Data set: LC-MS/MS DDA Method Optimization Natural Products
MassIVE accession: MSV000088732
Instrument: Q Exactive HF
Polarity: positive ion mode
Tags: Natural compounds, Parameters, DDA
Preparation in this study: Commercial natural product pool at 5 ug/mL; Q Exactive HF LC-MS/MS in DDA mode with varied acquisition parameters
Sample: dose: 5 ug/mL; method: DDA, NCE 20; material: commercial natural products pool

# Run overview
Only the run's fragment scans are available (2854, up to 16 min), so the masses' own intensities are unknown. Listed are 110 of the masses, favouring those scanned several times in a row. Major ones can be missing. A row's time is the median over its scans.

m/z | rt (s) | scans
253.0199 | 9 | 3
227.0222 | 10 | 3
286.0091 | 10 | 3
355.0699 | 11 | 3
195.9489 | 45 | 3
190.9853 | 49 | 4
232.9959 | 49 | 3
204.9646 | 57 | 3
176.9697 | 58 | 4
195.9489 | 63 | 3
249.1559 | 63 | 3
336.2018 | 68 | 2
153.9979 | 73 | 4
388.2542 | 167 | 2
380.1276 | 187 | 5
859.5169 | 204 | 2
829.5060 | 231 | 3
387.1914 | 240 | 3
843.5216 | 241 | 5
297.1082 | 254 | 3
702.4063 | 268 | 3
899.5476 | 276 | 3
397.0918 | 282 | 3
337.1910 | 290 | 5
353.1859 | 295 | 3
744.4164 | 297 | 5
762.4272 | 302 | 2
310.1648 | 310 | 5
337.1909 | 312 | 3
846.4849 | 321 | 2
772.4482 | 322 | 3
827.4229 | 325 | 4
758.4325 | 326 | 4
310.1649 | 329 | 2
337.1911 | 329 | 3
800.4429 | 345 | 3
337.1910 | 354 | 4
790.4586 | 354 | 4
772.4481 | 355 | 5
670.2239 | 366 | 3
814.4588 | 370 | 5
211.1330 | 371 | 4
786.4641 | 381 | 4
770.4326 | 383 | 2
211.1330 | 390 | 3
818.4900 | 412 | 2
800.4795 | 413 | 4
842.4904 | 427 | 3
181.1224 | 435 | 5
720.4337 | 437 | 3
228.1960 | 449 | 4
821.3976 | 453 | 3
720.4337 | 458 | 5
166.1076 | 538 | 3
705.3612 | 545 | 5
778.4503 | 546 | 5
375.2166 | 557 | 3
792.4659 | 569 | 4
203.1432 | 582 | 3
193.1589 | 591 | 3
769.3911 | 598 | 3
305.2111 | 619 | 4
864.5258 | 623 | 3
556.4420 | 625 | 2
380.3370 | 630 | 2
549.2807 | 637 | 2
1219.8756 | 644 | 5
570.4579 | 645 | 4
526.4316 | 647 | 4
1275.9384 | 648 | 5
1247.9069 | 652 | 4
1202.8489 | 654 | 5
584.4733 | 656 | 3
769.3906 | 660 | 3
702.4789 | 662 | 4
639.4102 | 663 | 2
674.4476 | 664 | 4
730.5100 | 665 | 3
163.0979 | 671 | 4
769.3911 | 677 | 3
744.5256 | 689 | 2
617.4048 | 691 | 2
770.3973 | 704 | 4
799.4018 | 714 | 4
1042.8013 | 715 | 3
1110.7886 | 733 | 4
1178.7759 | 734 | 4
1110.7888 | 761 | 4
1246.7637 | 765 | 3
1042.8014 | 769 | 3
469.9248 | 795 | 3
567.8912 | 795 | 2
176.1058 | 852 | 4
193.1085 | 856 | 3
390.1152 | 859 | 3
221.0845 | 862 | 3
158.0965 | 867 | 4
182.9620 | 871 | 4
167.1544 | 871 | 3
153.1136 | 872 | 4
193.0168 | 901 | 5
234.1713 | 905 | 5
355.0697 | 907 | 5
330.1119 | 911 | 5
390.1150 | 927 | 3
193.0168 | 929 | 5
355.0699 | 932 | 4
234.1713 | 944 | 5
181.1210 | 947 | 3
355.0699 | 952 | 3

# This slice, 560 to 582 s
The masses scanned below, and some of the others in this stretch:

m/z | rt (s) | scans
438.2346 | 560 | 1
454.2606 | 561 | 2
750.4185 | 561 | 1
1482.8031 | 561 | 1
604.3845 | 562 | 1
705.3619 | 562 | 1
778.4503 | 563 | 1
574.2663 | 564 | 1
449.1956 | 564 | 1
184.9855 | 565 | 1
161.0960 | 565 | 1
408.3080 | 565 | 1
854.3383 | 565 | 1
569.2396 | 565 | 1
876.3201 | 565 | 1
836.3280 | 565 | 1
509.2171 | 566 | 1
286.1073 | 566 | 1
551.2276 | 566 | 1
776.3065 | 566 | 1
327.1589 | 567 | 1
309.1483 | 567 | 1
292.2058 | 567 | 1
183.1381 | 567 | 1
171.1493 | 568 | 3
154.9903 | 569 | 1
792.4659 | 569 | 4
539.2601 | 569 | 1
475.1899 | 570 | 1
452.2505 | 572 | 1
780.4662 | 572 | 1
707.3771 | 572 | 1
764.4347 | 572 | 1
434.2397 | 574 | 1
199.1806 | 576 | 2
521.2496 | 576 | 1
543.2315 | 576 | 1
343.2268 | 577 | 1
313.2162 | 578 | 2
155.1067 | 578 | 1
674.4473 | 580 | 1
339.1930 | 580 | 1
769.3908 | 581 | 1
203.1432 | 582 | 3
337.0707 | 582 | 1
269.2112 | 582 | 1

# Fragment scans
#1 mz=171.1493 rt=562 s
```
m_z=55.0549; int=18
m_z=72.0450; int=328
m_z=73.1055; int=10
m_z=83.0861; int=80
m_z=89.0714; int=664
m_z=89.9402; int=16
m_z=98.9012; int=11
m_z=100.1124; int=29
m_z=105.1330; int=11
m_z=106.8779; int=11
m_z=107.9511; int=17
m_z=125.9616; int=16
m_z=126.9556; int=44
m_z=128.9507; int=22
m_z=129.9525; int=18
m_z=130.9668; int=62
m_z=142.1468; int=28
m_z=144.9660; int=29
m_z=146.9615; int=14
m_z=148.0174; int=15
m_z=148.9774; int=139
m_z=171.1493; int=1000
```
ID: [M+H]+ of C9H18N2O; best candidate, uncertain: 3-Cyclohexyl-1,1-dimethylurea, CN(C)C(=O)NC1CCCCC1. This scan alone may not settle the call.
Peak formulas, by exact mass:
  171.1493 = precursor
  100.1124 = C6H14N+ (loss of C3H5NO)
  89.0714 = C3H9N2O+ (loss of C6H10)
  83.0861 = C6H11+ (loss of C3H8N2O)
  72.0450 = C3H6NO+ (loss of C6H13N)
Candidates for C9H18N2O [M+H]+, with the chance of each:
  3-Cyclohexyl-1,1-dimethylurea, CN(C)C(=O)NC1CCCCC1 (55%)
  something else (45%)

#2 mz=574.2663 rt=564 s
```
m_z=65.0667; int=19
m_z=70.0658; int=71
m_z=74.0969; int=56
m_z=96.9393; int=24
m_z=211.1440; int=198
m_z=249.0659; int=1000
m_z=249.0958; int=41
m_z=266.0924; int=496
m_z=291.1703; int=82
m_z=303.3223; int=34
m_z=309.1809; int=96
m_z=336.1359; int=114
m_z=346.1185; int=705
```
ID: Best ion formula, uncertain: C31H36N5O6+.
Peak formulas, by exact mass:
  346.1185 = C20H16N3O3+
  336.1359 = C21H20O4+•
  309.1809 = C16H25N2O4+
  291.1703 = C16H23N2O3+
  266.0924 = C15H12N3O2+
  249.0659 = C15H9N2O2+
  211.1440 = C11H19N2O2+
  74.0969 = C4H12N+
  70.0658 = C4H8N+

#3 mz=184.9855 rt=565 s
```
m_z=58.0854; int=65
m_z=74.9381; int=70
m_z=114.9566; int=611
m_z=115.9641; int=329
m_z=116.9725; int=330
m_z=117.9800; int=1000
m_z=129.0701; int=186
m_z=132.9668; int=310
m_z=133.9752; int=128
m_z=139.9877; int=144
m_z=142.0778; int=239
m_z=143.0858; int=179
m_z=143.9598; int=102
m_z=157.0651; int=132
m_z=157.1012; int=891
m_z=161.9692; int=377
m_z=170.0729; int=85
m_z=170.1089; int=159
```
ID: Reads as inorganic or metal-containing ion.

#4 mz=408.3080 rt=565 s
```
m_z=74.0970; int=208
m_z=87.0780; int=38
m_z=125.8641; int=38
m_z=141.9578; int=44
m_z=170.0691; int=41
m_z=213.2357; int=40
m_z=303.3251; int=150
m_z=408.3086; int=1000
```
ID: Composition C22H43NNaO4+; not identified further. Another ion of the same compound would help confirm this.

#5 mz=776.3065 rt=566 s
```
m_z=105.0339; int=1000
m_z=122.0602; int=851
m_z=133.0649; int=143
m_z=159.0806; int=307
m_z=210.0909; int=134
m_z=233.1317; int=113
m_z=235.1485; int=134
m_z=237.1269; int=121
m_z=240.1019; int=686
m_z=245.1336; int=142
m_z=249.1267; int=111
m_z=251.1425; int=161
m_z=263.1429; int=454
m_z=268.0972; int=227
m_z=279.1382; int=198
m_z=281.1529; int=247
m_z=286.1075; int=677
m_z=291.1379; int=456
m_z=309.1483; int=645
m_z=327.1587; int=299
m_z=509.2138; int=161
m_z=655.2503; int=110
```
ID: Best ion formula, uncertain: C45H46NO11+.
Peak formulas, by exact mass:
  327.1587 = C20H23O4+
  309.1483 = C20H21O3+
  291.1379 = C20H19O2+
  286.1075 = C16H16NO4+
  281.1529 = C19H21O2+
  279.1382 = C19H19O2+
  268.0972 = C16H14NO3+
  263.1429 = C19H19O+
  251.1425 = C18H19O+
  249.1267 = C18H17O+
  240.1019 = C15H14NO2+
  237.1269 = C17H17O+
  235.1485 = C18H19+
  233.1317 = C18H17+
  210.0909 = C14H12NO+
  159.0806 = C11H11O+
  133.0649 = C9H9O+
  122.0602 = C7H8NO+
  105.0339 = C7H5O+
Candidates, with the chance of each:
  CC(=O)OC1C2=C(C)C(OC(=O)C(O)C(NC(=O)c3ccccc3)c3ccccc3)CC(O)(C(OC(=O)c3ccccc3)c3ccccc3C1OC(C)=O)C2(C)C as [M+H]+ (14%)
  C=C1C2=CC(=O)C3(C)C(O)CC4OCC4(OC(C)=O)C3C(OC(=O)c3ccccc3)C(O)(CC1OC(=O)C(O)C(NC(=O)c1ccccc1)c1ccccc1)C2(C)C as [M+H-H2O]+ (7%)
  something else (79%)

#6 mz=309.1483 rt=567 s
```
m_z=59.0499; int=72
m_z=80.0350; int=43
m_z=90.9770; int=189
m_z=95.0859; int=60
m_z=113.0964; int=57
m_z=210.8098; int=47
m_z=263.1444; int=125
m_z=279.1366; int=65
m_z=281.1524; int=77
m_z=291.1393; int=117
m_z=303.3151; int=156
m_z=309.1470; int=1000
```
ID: Best ion formula, uncertain: C20H21O3+.

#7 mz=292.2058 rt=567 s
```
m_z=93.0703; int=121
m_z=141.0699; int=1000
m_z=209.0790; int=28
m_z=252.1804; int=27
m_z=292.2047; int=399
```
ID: Composition C21H26N+; not identified further. Likely class: Naphthalenes.
Peak formulas, by exact mass:
  292.2047 = precursor
  141.0699 = C11H9+
  93.0703 = C7H9+

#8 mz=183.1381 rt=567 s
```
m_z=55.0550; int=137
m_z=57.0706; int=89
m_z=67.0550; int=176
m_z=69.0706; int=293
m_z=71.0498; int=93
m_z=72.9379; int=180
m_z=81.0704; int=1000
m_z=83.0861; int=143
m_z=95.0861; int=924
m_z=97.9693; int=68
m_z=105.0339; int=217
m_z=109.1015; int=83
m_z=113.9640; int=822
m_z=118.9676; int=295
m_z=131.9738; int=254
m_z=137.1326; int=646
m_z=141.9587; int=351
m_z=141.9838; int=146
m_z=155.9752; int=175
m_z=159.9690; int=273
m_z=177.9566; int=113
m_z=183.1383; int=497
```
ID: Ion C11H19O2+, likely [M+H]+ of C11H18O2; structure open.
Peak formulas, by exact mass:
  183.1383 = precursor
  137.1326 = C10H17+ (loss of CH2O2)
  109.1015 = C8H13+ (loss of C3H6O2)
  95.0861 = C7H11+ (loss of C4H8O2)
  83.0861 = C6H11+
  81.0704 = C6H9+
  71.0498 = C4H7O+
  69.0706 = C5H9+
  67.0550 = C5H7+
  57.0706 = C4H9+
  55.0550 = C4H7+

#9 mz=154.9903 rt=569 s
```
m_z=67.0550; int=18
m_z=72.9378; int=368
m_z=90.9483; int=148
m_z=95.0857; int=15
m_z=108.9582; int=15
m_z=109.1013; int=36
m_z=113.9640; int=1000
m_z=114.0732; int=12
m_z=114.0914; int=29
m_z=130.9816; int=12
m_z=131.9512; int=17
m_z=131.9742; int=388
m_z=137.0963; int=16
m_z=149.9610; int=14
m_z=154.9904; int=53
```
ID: Reads as inorganic or metal-containing ion.

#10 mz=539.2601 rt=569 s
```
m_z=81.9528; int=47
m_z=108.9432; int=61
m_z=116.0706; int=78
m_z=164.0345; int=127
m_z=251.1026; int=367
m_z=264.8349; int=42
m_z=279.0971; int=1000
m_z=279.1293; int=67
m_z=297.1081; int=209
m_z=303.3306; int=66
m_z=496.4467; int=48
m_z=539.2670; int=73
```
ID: Best ion formula, uncertain: C26H39N2O10+. Another ion of the same compound would help confirm this.
Peak formulas, by exact mass:
  297.1081 = C13H17N2O6+
  279.0971 = C13H15N2O5+
  251.1026 = C12H15N2O4+
  164.0345 = C8H6NO3+
  116.0706 = C5H10NO2+

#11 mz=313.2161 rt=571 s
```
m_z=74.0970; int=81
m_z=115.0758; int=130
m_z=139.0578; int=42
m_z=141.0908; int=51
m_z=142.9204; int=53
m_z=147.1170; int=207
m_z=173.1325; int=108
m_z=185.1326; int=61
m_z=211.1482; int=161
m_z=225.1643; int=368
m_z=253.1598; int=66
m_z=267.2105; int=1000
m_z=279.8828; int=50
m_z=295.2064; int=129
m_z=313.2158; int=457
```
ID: Composition C21H29O2+; not identified further.
Peak formulas, by exact mass:
  313.2158 = precursor
  295.2064 = C21H27O+ (loss of H2O)
  267.2105 = C20H27+ (loss of CH2O2)
  253.1598 = C18H21O+ (loss of C3H8O)
  225.1643 = C17H21+ (loss of C4H8O2)
  211.1482 = C16H19+
  185.1326 = C14H17+
  173.1325 = C13H17+
  147.1170 = C11H15+
  141.0908 = C8H13O2+
  115.0758 = C6H11O2+

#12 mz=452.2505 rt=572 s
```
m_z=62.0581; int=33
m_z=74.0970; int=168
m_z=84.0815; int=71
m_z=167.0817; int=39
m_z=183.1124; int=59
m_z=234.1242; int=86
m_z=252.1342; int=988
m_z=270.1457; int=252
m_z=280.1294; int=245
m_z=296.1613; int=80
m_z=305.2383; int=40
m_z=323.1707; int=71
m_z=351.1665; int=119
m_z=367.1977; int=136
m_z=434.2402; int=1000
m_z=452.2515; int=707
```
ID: Best ion formula, uncertain: C21H34N5O6+.
Peak formulas, by exact mass:
  452.2515 = precursor
  434.2402 = C21H32N5O5+ (loss of H2O)
  367.1977 = C17H27N4O5+ (loss of C4H7NO)
  351.1665 = C16H23N4O5+
  323.1707 = C15H23N4O4+
  296.1613 = C14H22N3O4+
  280.1294 = C13H18N3O4+
  270.1457 = C12H20N3O4+
  252.1342 = C12H18N3O3+
  234.1242 = C12H16N3O2+
  183.1124 = C9H15N2O2+
  84.0815 = C5H10N+
  74.0970 = C4H12N+

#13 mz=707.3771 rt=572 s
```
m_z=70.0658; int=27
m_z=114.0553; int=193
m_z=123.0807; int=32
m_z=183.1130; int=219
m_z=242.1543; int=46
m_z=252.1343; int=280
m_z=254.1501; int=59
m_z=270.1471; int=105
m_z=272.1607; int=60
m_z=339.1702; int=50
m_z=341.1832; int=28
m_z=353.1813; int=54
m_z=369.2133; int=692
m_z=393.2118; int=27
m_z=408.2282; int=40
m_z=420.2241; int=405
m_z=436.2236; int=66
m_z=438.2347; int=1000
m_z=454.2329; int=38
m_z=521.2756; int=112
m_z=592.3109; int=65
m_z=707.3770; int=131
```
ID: Ion C37H51N6O8+, likely [M+H]+ of C37H50N6O8; structure open.
Peak formulas, by exact mass:
  707.3770 = precursor
  521.2756 = C29H37N4O5+
  438.2347 = C20H32N5O6+
  436.2236 = C25H30N3O4+
  420.2241 = C20H30N5O5+
  369.2133 = C17H29N4O5+
  353.1813 = C16H25N4O5+
  339.1702 = C20H23N2O3+
  272.1607 = C12H22N3O4+
  254.1501 = C12H20N3O3+
  252.1343 = C12H18N3O3+
  242.1543 = C16H20NO+
  183.1130 = C9H15N2O2+
  114.0553 = C5H8NO2+

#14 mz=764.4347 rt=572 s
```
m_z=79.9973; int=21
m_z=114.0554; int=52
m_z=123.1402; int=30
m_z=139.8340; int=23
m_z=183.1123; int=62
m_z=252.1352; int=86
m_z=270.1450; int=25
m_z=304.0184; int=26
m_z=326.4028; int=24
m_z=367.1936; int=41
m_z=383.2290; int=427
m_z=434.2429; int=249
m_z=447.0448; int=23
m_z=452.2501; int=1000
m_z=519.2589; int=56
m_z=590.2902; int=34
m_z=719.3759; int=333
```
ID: Losses from the precursor: C2H7N to 719.3759. By mass alone: 114.0554 C5H8NO2+.

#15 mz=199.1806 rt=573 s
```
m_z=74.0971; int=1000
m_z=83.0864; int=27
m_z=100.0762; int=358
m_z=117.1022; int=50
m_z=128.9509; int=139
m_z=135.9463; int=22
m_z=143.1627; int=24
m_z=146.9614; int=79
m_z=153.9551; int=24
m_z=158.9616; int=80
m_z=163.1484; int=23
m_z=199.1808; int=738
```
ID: Ion C11H23N2O+, likely [M+H]+ of C11H22N2O; structure open. Likely class: Organic carbonic acids and derivatives.
Peak formulas, by exact mass:
  199.1808 = precursor
  117.1022 = C5H13N2O+ (loss of C6H10)
  100.0762 = C5H10NO+ (loss of C6H13N)
  74.0971 = C4H12N+

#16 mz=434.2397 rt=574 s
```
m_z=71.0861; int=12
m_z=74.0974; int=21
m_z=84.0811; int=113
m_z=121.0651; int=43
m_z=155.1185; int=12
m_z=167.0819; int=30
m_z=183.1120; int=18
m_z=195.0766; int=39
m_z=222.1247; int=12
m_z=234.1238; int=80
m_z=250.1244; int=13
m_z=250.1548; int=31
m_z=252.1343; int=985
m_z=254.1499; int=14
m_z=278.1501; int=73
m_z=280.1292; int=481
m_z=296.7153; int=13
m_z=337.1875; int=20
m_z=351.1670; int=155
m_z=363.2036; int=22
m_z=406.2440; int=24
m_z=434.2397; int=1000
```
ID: Best ion formula, uncertain: C21H32N5O5+. Another ion of the same compound would help confirm this.
Peak formulas, by exact mass:
  434.2397 = precursor
  351.1670 = C16H23N4O5+ (loss of C5H9N)
  280.1292 = C13H18N3O4+
  278.1501 = C14H20N3O3+
  252.1343 = C12H18N3O3+
  234.1238 = C12H16N3O2+
  121.0651 = C8H9O+
  84.0811 = C5H10N+

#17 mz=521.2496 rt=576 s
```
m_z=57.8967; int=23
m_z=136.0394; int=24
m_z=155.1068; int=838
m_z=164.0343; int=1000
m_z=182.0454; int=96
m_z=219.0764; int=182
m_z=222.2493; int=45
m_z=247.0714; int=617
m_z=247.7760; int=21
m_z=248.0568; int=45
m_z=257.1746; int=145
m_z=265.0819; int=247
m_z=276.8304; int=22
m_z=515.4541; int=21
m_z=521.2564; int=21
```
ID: Tentative: Antimycin A3 (C26H36N2O9, [M+H]+), CCCCC1C(=O)OC(C)C(NC(=O)c2cccc(NC=O)c2O)C(=O)OC(C)C1OC(=O)CC(C)C, or a close isomer.
Peak formulas, by exact mass:
  265.0819 = C12H13N2O5+
  257.1746 = C14H25O4+
  247.0714 = C12H11N2O4+
  219.0764 = C11H11N2O3+
  182.0454 = C8H8NO4+
  164.0343 = C8H6NO3+
  155.1068 = C9H15O2+
  136.0394 = C7H6NO2+

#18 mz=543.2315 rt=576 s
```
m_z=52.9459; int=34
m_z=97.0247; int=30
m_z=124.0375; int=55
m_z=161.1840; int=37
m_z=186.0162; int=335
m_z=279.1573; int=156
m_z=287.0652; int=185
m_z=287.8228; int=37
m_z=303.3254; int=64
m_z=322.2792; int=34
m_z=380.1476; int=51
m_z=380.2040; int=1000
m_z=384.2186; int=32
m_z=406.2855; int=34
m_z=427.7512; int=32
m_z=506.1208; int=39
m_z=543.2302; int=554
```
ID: Appears at about the same time as scan 17, and the two masses fit one molecule, C26H36N2O9, as [M+H]+ there and [M+Na]+ here. Antimycin A3, CCCCC1C(=O)OC(C)C(NC(=O)c2cccc(NC=O)c2O)C(=O)OC(C)C1OC(=O)CC(C)C or a close isomer (C26H36N2O9, [M+Na]+). Likely class: Benzene and substituted derivatives.
Peak formulas, by exact mass:
  543.2302 = precursor
  380.2040 = C18H31NNaO6+
  380.1476 = C20H23NNaO5+
  279.1573 = C14H24NaO4+
  186.0162 = C8H5NNaO3+
  124.0375 = C4H7NNaO2+
Candidates for C26H36N2O9 [M+Na]+, with the chance of each:
  Antimycin A3, CCCCC1C(=O)OC(C)C(NC(=O)c2cccc(NC=O)c2O)C(=O)OC(C)C1OC(=O)CC(C)C (37%)
  Antimycin A3a 2'R-epimer, CCCCC1C(=O)OC(C)C(NC(=O)c2cccc(NC=O)c2O)C(=O)OC(C)C1OC(=O)C(C)CC (6%)
  CCCCOC1C(C)OC(=O)C(NC(=O)c2cccc(NC=O)c2O)C(C)OC(=O)C1CCC1COC1 (6%)
  CCCCC1C(=O)OC(C)C(NC(=O)c2ccc(NC=O)c(O)c2)C(=O)OC(C)C1OC(=O)C(C)(C)C (4%)
  something else (47%)

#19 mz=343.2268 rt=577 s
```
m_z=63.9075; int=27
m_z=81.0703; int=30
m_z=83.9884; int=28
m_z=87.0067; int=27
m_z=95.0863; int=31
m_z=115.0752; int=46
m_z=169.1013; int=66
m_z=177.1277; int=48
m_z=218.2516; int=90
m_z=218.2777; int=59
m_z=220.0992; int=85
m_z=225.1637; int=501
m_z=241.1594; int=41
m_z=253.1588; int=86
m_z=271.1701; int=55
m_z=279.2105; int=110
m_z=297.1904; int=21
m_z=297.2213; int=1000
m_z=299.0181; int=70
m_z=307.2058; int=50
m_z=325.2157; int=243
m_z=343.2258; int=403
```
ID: Composition C22H31O3+; not identified further.
Peak formulas, by exact mass:
  343.2258 = precursor
  325.2157 = C22H29O2+ (loss of H2O)
  307.2058 = C22H27O+ (loss of 2 H2O)
  297.2213 = C21H29O+ (loss of CH2O2)
  279.2105 = C21H27+ (loss of CH2O2 + H2O)
  271.1701 = C18H23O2+ (loss of C4H8O)
  253.1588 = C18H21O+ (loss of C4H10O2)
  241.1594 = C17H21O+
  225.1637 = C17H21+
  177.1277 = C12H17O+
  169.1013 = C13H13+
  115.0752 = C6H11O2+

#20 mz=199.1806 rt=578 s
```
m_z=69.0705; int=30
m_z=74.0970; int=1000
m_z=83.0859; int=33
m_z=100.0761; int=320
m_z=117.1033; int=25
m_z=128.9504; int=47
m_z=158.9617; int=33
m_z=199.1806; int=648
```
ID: Ion C11H23N2O+, likely [M+H]+ of C11H22N2O; structure open. Likely class: Organic carbonic acids and derivatives.
Peak formulas, by exact mass:
  199.1806 = precursor
  100.0761 = C5H10NO+ (loss of C6H13N)
  74.0970 = C4H12N+
Candidates for C11H22N2O [M+H]+, with the chance of each:
  3-cyclohexyl-1,1-diethylurea, CCN(CC)C(=O)NC1CCCCC1 (20%)
  something else (80%)

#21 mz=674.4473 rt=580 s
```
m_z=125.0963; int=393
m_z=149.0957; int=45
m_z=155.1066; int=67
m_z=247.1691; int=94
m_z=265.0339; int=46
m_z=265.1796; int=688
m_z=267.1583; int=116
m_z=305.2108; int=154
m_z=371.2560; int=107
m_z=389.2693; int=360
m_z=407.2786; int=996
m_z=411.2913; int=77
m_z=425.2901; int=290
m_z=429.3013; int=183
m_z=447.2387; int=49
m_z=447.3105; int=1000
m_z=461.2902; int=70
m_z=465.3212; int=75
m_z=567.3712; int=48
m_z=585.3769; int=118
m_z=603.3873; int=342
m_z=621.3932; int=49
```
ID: Composition C35H64NO11+; not identified further.
Peak formulas, by exact mass:
  465.3212 = C27H45O6+
  425.2901 = C24H41O6+
  407.2786 = C24H39O5+
  305.2108 = C19H29O3+
  267.1583 = C15H23O4+
  265.1796 = C16H25O3+
  265.0339 = C12H9O7+
  247.1691 = C16H23O2+
  155.1066 = C9H15O2+
  149.0957 = C10H13O+
  125.0963 = C8H13O+

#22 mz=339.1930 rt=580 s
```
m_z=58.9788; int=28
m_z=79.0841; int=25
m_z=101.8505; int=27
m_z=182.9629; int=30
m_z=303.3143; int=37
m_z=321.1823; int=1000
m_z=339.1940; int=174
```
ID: [M+Na]+ of C20H28O3; best candidate, uncertain: CC(C)(O)c1ccc2c(c1)CCC1C(C)(C(=O)O)CCCC21C. Likely class: Prenol lipids.
Peak formulas, by exact mass:
  339.1940 = precursor
  321.1823 = C20H26NaO2+ (loss of H2O)
Candidates for C20H28O3 [M+Na]+, with the chance of each:
  CC(C)(O)c1ccc2c(c1)CCC1C(C)(C(=O)O)CCCC21C (61%)
  something else (39%)

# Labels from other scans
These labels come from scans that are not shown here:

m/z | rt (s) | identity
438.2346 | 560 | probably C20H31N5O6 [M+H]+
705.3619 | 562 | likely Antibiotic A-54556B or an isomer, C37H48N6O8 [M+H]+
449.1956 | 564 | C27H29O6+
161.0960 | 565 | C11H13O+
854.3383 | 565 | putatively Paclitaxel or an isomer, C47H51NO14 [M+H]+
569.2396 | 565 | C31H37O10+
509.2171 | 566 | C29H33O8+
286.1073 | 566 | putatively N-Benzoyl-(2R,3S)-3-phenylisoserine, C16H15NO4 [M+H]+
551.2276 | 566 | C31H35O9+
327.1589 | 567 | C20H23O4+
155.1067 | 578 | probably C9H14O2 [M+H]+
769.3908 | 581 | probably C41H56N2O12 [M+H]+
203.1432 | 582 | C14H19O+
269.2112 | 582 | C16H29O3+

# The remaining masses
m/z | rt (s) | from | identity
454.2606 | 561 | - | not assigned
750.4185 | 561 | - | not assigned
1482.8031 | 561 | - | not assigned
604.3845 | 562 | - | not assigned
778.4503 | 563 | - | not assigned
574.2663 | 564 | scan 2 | tentatively C31H36N5O6+
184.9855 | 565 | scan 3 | probably an inorganic or metal-containing ion
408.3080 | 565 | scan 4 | probably C22H43NNaO4+
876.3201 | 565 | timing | probably [M+Na]+ of the molecule that gives 854.3383 (putatively Paclitaxel or an isomer)
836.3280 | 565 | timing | probably [M+H-H2O]+ of the molecule that gives 854.3383 (putatively Paclitaxel or an isomer)
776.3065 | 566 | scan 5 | tentatively C45H46NO11+
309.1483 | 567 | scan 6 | tentatively C20H21O3+
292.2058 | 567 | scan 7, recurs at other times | C21H26N+ (perhaps background, or a peak's tail)
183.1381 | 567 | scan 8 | probably C11H18O2 [M+H]+
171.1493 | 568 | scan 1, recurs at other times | tentatively 3-Cyclohexyl-1,1-dimethylurea, C9H18N2O [M+H]+ (perhaps background, or a peak's tail)
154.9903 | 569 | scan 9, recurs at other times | probably an inorganic or metal-containing ion (perhaps background, or a peak's tail)
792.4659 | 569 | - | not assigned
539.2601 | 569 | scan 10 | tentatively C26H39N2O10+
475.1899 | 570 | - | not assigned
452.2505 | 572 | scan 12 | tentatively C21H34N5O6+
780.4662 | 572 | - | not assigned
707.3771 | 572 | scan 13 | probably C37H50N6O8 [M+H]+
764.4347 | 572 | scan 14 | not assigned
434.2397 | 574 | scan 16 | tentatively C21H32N5O5+
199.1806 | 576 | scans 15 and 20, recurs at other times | probably C11H22N2O [M+H]+ (perhaps background, or a peak's tail)
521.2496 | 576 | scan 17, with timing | probably [M+H]+ of the molecule that gives 543.2315 (Antimycin A3 or an isomer)
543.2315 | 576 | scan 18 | Antimycin A3 or an isomer, C26H36N2O9 [M+Na]+
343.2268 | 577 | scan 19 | C22H31O3+
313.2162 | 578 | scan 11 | C21H29O2+
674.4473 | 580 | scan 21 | C35H64NO11+
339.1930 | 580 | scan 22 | tentatively CC(C)(O)c1ccc2c(c1)CCC1C(C)(C(=O)O)CCCC21C, C20H28O3 [M+Na]+
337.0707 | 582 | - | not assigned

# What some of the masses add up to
- At 565 s, 3 masses probably come from one molecule, putatively Paclitaxel or an isomer (C47H51NO14): 854.3383 [M+H]+, 876.3201 [M+Na]+ and 836.3280 [M+H-H2O]+.
- At 576 s, 2 masses probably come from one molecule, Antimycin A3 or an isomer (C26H36N2O9): 543.2315 [M+Na]+ and 521.2496 [M+H]+.